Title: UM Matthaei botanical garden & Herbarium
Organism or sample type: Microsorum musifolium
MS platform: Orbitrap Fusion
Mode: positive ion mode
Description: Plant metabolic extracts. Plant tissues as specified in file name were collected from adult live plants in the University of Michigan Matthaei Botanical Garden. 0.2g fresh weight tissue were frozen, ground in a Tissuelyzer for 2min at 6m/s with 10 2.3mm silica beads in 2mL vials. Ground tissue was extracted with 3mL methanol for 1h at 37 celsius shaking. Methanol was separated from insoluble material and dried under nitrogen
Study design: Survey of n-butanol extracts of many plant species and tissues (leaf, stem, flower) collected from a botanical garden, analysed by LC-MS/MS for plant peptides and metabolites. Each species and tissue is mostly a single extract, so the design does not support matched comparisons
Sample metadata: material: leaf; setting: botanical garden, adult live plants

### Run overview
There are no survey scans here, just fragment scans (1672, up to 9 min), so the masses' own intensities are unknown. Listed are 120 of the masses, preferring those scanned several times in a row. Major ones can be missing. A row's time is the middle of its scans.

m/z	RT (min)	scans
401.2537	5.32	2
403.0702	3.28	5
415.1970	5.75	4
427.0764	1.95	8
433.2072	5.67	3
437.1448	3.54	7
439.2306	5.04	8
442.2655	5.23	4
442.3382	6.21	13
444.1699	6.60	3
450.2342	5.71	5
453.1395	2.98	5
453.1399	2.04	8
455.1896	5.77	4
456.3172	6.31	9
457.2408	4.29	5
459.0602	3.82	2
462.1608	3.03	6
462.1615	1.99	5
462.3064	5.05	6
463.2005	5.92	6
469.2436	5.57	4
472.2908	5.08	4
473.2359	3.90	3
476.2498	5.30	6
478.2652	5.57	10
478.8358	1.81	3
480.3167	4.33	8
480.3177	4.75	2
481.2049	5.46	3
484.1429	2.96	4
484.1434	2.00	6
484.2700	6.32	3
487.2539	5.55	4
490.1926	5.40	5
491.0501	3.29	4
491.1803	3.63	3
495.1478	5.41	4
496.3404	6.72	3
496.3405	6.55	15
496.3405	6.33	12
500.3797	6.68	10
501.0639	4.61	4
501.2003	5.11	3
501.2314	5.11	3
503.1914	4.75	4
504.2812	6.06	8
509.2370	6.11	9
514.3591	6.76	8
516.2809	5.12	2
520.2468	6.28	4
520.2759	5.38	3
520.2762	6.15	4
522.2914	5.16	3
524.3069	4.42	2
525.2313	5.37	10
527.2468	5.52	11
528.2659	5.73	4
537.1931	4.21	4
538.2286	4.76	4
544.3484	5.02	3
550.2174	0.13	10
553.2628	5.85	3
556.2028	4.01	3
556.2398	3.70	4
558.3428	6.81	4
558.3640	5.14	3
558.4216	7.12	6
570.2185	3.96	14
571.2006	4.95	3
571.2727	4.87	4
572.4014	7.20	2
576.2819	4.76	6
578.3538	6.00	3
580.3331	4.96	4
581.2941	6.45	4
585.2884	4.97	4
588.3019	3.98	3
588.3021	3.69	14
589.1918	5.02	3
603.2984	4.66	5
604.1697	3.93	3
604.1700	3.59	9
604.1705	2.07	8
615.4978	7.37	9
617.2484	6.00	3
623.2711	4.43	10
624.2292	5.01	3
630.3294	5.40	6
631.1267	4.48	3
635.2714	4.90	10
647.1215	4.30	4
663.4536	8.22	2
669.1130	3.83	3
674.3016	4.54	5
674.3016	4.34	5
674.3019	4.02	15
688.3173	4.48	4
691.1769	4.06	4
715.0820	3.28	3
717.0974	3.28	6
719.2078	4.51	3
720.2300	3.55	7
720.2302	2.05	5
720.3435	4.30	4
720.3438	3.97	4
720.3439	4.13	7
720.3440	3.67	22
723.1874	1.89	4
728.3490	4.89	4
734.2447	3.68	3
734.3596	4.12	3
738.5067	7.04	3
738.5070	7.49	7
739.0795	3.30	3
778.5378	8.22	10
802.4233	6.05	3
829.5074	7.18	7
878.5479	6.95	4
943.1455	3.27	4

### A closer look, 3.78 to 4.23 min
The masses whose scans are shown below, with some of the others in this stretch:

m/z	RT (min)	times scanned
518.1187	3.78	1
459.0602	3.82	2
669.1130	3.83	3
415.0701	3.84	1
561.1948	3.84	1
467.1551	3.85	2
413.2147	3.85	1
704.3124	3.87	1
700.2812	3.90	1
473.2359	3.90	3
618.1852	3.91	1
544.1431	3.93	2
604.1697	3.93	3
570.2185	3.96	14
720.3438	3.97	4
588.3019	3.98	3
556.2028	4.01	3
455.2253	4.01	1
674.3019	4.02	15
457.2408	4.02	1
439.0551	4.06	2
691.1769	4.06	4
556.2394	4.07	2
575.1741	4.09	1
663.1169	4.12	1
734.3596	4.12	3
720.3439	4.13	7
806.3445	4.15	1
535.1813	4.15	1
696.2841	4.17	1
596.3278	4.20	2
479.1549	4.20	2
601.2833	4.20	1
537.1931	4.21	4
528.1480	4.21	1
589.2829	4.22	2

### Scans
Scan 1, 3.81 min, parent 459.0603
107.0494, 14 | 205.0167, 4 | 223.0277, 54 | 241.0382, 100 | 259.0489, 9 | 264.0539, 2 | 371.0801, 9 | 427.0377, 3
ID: Fragments with one fitting formula: 107.0494 C7H7O+. Ranked ion formulas (unconfirmed): C19H15N4O8S+ 0.09. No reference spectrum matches.

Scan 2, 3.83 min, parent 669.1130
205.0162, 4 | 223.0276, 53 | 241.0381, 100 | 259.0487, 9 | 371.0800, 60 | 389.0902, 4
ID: Ion formula probably C27H26NO19+. The selected precursor is its M+1 isotope peak.

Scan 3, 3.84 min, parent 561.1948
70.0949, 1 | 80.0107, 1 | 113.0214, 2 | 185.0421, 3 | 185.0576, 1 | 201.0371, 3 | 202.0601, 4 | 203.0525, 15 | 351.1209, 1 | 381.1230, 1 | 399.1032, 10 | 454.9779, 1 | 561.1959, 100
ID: Tentatively COc1cc(C(OC2OC(CO)C(O)C(O)C2O)C(CO)Oc2ccc(C=CCO)cc2OC)ccc1O or a related isomer (C26H34O12, [M+Na]+). Confidence 0.52. Likely class: Organooxygen compounds.
Ranked candidates for C26H34O12 [M+Na]+: 23% COc1cc(C(OC2OC(CO)C(O)C(O)C2O)C(CO)Oc2ccc(C=CCO)cc2OC)ccc1O | 10% COc1ccc(C(OC2OC(CO)C(O)C(O)C2O)C(CO)Oc2ccc(C=CCO)cc2OC)cc1O | 6% Citrusin A, COc1cc(C=CCO)ccc1OC(CO)C(O)c1ccc(OC2OC(CO)C(O)C(O)C2O)c(OC)c1 | 5% COc1cc(C(O)C(COC2OC(CO)C(O)C(O)C2O)Oc2ccc(C=CCO)cc2OC)ccc1O | 56% something else
Peak formulas, by exact mass: 113.0214 C3H6NaO3+ | 185.0421 C6H10NaO5+ | 185.0576 C10H10NaO2+ | 201.0371 C6H10NaO6+ | 202.0601 C10H11NaO3+• | 203.0525 C6H12NaO6+ | 351.1209 C19H20NaO5+ | 561.1959 C26H34NaO12+ (precursor)

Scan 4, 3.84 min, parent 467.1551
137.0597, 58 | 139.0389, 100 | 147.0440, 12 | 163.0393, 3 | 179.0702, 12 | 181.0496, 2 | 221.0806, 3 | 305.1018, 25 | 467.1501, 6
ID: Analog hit: Catechin 3-O-glucose | OCC1OC(OC2Cc3c(O)cc(O)cc3OC2c2ccc(O)c(O)c2)C(O)C(O)C1O | [M+H]+ | delta +14.0157 | +CH2. 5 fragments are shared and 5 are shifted. So [M+H]+ of C22H26O11. Reads as one more CH2 (methylated form or homolog). The scaffold is a hypothesis.
Peak formulas, by exact mass: 137.0597 C8H9O2+ | 139.0389 C7H7O3+ | 147.0440 C9H7O2+ | 163.0393 C9H7O3+ | 179.0702 C10H11O3+ | 181.0496 C9H9O4+ | 221.0806 C12H13O4+ | 305.1018 C16H17O6+ (loss of C6H10O5) | 467.1501 C22H27O11+ (precursor)

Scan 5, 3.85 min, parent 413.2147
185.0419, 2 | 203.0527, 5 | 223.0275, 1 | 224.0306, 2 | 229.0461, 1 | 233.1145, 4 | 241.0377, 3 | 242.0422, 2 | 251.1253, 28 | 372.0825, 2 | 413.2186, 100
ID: No confident formula. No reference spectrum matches.

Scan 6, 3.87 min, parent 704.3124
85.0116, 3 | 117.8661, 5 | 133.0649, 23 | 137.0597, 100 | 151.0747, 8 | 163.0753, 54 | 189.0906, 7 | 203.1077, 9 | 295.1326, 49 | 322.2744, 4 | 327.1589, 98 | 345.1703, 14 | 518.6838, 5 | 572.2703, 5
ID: Ion C32H50NO16+, likely [M+NH4]+ of C32H46O16; structure open. Confidence 0.99. Likely class: Lignan glycosides.
Peak formulas, by exact mass: 133.0649 C9H9O+ | 137.0597 C8H9O2+ | 151.0747 C9H11O2+ | 163.0753 C10H11O2+ | 189.0906 C12H13O2+ | 203.1077 C13H15O2+ | 295.1326 C19H19O3+ | 327.1589 C20H23O4+ | 345.1703 C20H25O5+ | 572.2703 C27H42NO12+ (loss of C5H8O4)

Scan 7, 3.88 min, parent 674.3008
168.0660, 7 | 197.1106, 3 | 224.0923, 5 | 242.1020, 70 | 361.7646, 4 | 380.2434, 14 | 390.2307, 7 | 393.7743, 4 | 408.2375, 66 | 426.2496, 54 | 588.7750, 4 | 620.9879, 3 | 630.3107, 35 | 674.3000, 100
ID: Mass differences fit CO2 to 630.3107. Fragments with one fitting formula: 168.0660 C8H10NO3+. Ranked ion formulas (unconfirmed): C31H48NO15+ 0.27. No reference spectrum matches.

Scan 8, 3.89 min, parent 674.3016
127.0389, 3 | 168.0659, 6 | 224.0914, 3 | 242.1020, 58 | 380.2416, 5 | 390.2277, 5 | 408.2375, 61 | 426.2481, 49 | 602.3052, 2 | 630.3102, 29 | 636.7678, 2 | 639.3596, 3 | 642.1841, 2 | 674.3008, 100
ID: Mass differences fit CO2 to 630.3102. Ranked ion formulas (unconfirmed): C31H48NO15+ 0.65. Under C31H48NO15+: fragments: 630.3102 C30H48NO13+, 426.2481 C22H36NO7+, 408.2375 C22H34NO6+, 390.2277 C22H32NO5+, 242.1020 C11H16NO5+, 224.0914 C11H14NO4+, 168.0659 C8H10NO3+, 127.0389 C6H7O3+. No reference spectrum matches.

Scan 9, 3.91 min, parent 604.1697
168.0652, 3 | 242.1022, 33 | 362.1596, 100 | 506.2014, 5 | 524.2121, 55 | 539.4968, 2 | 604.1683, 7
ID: Mass differences fit SO3 to 524.2121. Ranked ion formulas (unconfirmed): C25H34NO14S+ 0.27. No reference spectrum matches.

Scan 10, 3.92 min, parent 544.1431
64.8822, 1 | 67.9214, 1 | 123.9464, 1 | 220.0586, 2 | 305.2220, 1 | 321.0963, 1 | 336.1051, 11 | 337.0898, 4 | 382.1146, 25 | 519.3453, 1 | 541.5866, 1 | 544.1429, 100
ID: Ranked ion formulas (unconfirmed): C24H27NNaO12+ 0.50. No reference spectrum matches.

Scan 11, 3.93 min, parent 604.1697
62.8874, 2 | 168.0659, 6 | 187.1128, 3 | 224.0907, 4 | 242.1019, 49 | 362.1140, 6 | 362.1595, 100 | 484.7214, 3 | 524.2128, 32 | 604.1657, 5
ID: Mass differences fit SO3 to 524.2128. Fragments with one fitting formula: 168.0659 C8H10NO3+. No confident formula. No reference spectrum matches.

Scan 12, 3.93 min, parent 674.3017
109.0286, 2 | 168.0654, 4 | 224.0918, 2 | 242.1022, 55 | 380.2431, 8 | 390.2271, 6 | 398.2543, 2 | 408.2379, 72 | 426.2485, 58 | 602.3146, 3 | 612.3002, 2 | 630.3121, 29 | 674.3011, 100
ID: Mass differences fit CO2 to 630.3121. Ranked ion formulas (unconfirmed): C31H48NO15+ 0.89. Under C31H48NO15+: fragments: 630.3121 C30H48NO13+, 426.2485 C22H36NO7+, 408.2379 C22H34NO6+, 390.2271 C22H32NO5+, 380.2431 C21H34NO5+, 242.1022 C11H16NO5+, 168.0654 C8H10NO3+. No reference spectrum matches.

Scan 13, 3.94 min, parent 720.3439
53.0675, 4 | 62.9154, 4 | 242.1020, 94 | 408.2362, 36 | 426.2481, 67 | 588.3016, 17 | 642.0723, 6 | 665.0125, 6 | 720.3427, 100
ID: Mass differences fit C5H8O4 to 588.3016. Ranked ion formulas (unconfirmed): C33H54NO16+ 0.66. Under C33H54NO16+: assigned ions: 588.3016 C28H46NO12+, 426.2481 C22H36NO7+, 242.1020 C11H16NO5+. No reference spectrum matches.

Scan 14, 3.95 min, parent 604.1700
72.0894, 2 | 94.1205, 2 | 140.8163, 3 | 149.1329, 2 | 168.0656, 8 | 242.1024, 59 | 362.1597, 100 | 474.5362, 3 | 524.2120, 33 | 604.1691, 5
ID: Mass differences fit SO3 to 524.2120. Fragments with one fitting formula: 168.0656 C8H10NO3+. Ranked ion formulas (unconfirmed): C25H34NO14S+ 0.26. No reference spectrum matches.

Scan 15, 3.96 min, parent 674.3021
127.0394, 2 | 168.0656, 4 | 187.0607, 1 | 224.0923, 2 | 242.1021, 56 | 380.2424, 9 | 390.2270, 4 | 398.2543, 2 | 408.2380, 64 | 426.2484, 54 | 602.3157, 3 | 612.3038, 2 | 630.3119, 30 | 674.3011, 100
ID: Mass differences fit CO2 to 630.3119. Ranked ion formulas (unconfirmed): C31H48NO15+ 0.84. Under C31H48NO15+: fragments: 630.3119 C30H48NO13+, 602.3157 C29H48NO12+, 426.2484 C22H36NO7+, 408.2380 C22H34NO6+, 390.2270 C22H32NO5+, 380.2424 C21H34NO5+, 242.1021 C11H16NO5+, 168.0656 C8H10NO3+. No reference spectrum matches.

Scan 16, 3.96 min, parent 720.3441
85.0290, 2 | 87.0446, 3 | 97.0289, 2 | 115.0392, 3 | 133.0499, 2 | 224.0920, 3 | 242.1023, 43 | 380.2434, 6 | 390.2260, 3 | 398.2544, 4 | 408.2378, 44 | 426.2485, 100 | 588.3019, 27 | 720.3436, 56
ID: Mass differences fit C5H8O4 to 588.3019. Ranked ion formulas (unconfirmed): C33H54NO16+ 0.85. Under C33H54NO16+: fragments: 588.3019 C28H46NO12+, 426.2485 C22H36NO7+, 408.2378 C22H34NO6+, 380.2434 C21H34NO5+, 242.1023 C11H16NO5+. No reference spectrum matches.

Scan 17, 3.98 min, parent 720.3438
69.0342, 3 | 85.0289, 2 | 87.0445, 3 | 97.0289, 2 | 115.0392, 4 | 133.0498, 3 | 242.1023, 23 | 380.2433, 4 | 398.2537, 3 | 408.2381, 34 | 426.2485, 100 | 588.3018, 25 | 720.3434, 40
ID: Mass differences fit C5H8O4 to 588.3018. Ranked ion formulas (unconfirmed): C33H54NO16+ 0.83. Under C33H54NO16+: fragments: 588.3018 C28H46NO12+, 426.2485 C22H36NO7+, 408.2381 C22H34NO6+, 242.1023 C11H16NO5+. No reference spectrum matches.

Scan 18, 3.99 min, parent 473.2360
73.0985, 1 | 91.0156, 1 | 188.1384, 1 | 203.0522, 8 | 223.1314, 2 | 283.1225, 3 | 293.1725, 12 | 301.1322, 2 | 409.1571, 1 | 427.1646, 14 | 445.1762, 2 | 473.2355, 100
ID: Ion C21H38NaO10+, likely [M+Na]+ of C21H38O10; structure open. A better scan would help confirm this. Confidence 0.89.
Peak formulas, by exact mass: 91.0156 C4H4NaO+ | 203.0522 C6H12NaO6+ | 223.1314 C11H20NaO3+ | 293.1725 C15H26NaO4+ (loss of C6H12O6) | 473.2355 C21H38NaO10+ (precursor)

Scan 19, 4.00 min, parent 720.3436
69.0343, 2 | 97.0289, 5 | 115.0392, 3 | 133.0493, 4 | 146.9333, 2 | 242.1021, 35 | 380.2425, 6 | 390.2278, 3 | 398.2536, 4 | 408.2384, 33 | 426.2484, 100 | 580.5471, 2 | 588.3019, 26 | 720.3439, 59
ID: Mass differences fit C5H8O4 to 588.3019. Ranked ion formulas (unconfirmed): C33H54NO16+ 0.85. Under C33H54NO16+: assigned ions: 588.3019 C28H46NO12+, 426.2484 C22H36NO7+, 408.2384 C22H34NO6+, 398.2536 C21H36NO6+, 380.2425 C21H34NO5+, 242.1021 C11H16NO5+, 133.0493 C5H9O4+, 97.0289 C5H5O2+. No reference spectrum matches.

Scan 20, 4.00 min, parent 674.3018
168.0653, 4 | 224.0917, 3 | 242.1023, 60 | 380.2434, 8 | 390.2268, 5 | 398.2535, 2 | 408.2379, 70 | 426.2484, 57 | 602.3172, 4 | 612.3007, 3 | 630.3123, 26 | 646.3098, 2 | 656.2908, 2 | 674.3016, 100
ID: Mass differences fit CO2 to 630.3123. Ranked ion formulas (unconfirmed): C31H48NO15+ 0.90. Under C31H48NO15+: fragment formulas: 630.3123 C30H48NO13+, 612.3007 C30H46NO12+, 602.3172 C29H48NO12+, 426.2484 C22H36NO7+, 408.2379 C22H34NO6+, 390.2268 C22H32NO5+, 380.2434 C21H34NO5+, 242.1023 C11H16NO5+, 224.0917 C11H14NO4+, 168.0653 C8H10NO3+. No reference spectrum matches.

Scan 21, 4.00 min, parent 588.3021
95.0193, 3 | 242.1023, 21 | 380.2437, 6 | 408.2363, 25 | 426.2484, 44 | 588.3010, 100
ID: Ion formula probably C28H46NO12+. Confidence 0.66.
Peak formulas, by exact mass: 242.1023 C11H16NO5+ | 380.2437 C21H34NO5+ | 426.2484 C22H36NO7+ (loss of C6H10O5) | 588.3010 C28H46NO12+ (precursor)

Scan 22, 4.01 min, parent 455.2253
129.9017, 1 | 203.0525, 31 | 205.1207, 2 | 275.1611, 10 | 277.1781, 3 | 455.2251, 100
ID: Ion C21H36NaO9+, likely [M+Na]+ of C21H36O9; structure open. Confidence 0.98.
Peak formulas, by exact mass: 203.0525 C6H12NaO6+ | 205.1207 C11H18NaO2+ | 275.1611 C15H24NaO3+ (loss of C6H12O6) | 277.1781 C15H26NaO3+ (loss of C6H10O6) | 455.2251 C21H36NaO9+ (precursor)

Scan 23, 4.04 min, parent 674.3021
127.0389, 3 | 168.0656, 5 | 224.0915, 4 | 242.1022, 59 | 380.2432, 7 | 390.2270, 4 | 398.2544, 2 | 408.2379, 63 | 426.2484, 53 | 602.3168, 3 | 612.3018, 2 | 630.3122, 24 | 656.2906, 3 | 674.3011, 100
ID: Mass differences fit CO2 to 630.3122. Ranked ion formulas (unconfirmed): C31H48NO15+ 0.89. Under C31H48NO15+: fragments: 656.2906 C31H46NO14+, 630.3122 C30H48NO13+, 602.3168 C29H48NO12+, 426.2484 C22H36NO7+, 408.2379 C22H34NO6+, 390.2270 C22H32NO5+, 380.2432 C21H34NO5+, 242.1022 C11H16NO5+, 224.0915 C11H14NO4+, 168.0656 C8H10NO3+, 127.0389 C6H7O3+. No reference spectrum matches.

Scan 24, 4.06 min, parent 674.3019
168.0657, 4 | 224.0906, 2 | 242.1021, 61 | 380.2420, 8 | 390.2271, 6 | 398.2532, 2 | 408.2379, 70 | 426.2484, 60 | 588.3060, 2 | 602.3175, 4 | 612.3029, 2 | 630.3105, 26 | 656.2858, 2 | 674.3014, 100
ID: Mass differences fit CO2 to 630.3105. Ranked ion formulas (unconfirmed): C31H48NO15+ 0.86. Under C31H48NO15+: assigned ions: 630.3105 C30H48NO13+, 602.3175 C29H48NO12+, 426.2484 C22H36NO7+, 408.2379 C22H34NO6+, 390.2271 C22H32NO5+, 380.2420 C21H34NO5+, 242.1021 C11H16NO5+, 168.0657 C8H10NO3+. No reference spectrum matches.

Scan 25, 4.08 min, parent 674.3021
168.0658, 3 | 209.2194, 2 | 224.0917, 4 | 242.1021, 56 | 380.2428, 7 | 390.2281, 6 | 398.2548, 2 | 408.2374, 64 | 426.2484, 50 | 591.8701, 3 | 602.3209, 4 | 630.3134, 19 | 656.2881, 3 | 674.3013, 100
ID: Mass differences fit CO2 to 630.3134. Ranked ion formulas (unconfirmed): C31H48NO15+ 0.88. Under C31H48NO15+: fragments: 630.3134 C30H48NO13+, 426.2484 C22H36NO7+, 408.2374 C22H34NO6+, 390.2281 C22H32NO5+, 380.2428 C21H34NO5+, 242.1021 C11H16NO5+, 224.0917 C11H14NO4+, 168.0658 C8H10NO3+. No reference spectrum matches.

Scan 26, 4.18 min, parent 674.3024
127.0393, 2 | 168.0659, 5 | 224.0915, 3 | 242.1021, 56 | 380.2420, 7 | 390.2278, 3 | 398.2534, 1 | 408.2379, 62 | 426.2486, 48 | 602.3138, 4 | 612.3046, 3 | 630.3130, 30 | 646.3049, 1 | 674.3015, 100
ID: Mass differences fit CO2 to 630.3130. Ranked ion formulas (unconfirmed): C31H48NO15+ 0.74. Under C31H48NO15+: fragments: 630.3130 C30H48NO13+, 426.2486 C22H36NO7+, 408.2379 C22H34NO6+, 390.2278 C22H32NO5+, 380.2420 C21H34NO5+, 242.1021 C11H16NO5+, 224.0915 C11H14NO4+, 168.0659 C8H10NO3+. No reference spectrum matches.

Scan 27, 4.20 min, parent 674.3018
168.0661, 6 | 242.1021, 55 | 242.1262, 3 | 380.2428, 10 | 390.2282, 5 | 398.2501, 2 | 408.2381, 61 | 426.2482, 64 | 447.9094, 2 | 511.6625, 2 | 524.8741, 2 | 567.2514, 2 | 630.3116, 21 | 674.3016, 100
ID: Mass differences fit CO2 to 630.3116. Ranked ion formulas (unconfirmed): C31H48NO15+ 0.65. Under C31H48NO15+: fragments: 630.3116 C30H48NO13+, 426.2482 C22H36NO7+, 408.2381 C22H34NO6+, 390.2282 C22H32NO5+, 380.2428 C21H34NO5+, 242.1021 C11H16NO5+, 168.0661 C8H10NO3+. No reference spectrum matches.

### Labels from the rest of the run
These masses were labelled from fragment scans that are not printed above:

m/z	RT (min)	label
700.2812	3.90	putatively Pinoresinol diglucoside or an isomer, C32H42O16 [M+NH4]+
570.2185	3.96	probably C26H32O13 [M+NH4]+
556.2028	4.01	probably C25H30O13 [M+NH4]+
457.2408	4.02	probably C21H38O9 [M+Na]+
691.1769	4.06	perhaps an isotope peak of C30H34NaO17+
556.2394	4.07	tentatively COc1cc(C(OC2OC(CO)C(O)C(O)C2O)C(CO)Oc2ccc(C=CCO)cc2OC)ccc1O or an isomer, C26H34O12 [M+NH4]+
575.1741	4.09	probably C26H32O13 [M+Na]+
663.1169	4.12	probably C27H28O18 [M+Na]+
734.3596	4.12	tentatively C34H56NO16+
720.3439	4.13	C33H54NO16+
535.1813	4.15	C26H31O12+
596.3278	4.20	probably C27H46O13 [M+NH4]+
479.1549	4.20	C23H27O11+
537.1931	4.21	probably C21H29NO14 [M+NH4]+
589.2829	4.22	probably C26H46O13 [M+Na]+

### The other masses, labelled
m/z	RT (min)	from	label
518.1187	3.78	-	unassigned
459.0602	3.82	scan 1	unassigned
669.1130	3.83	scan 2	perhaps an isotope peak of C27H26NO19+
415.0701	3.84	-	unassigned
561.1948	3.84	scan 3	tentatively COc1cc(C(OC2OC(CO)C(O)C(O)C2O)C(CO)Oc2ccc(C=CCO)cc2OC)ccc1O or an isomer, C26H34O12 [M+Na]+
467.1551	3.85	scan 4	probably C22H26O11 [M+H]+
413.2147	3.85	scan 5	unassigned
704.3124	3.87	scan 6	probably C32H46O16 [M+NH4]+
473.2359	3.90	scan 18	probably C21H38O10 [M+Na]+
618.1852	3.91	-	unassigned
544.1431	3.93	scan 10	unassigned
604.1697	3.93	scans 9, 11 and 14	unassigned
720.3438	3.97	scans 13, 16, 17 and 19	unassigned
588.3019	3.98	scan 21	tentatively C28H46NO12+
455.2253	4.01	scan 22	probably C21H36O9 [M+Na]+
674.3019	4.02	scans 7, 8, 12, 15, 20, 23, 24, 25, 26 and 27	unassigned
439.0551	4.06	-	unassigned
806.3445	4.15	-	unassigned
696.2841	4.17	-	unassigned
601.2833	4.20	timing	probably [M+Na]+ of the molecule that gives 596.3278 (C27H46O13)
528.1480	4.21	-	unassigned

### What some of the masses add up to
- At 4.20 min, 2 masses probably come from one molecule, C27H46O13: 596.3278 [M+NH4]+ and 601.2833 [M+Na]+.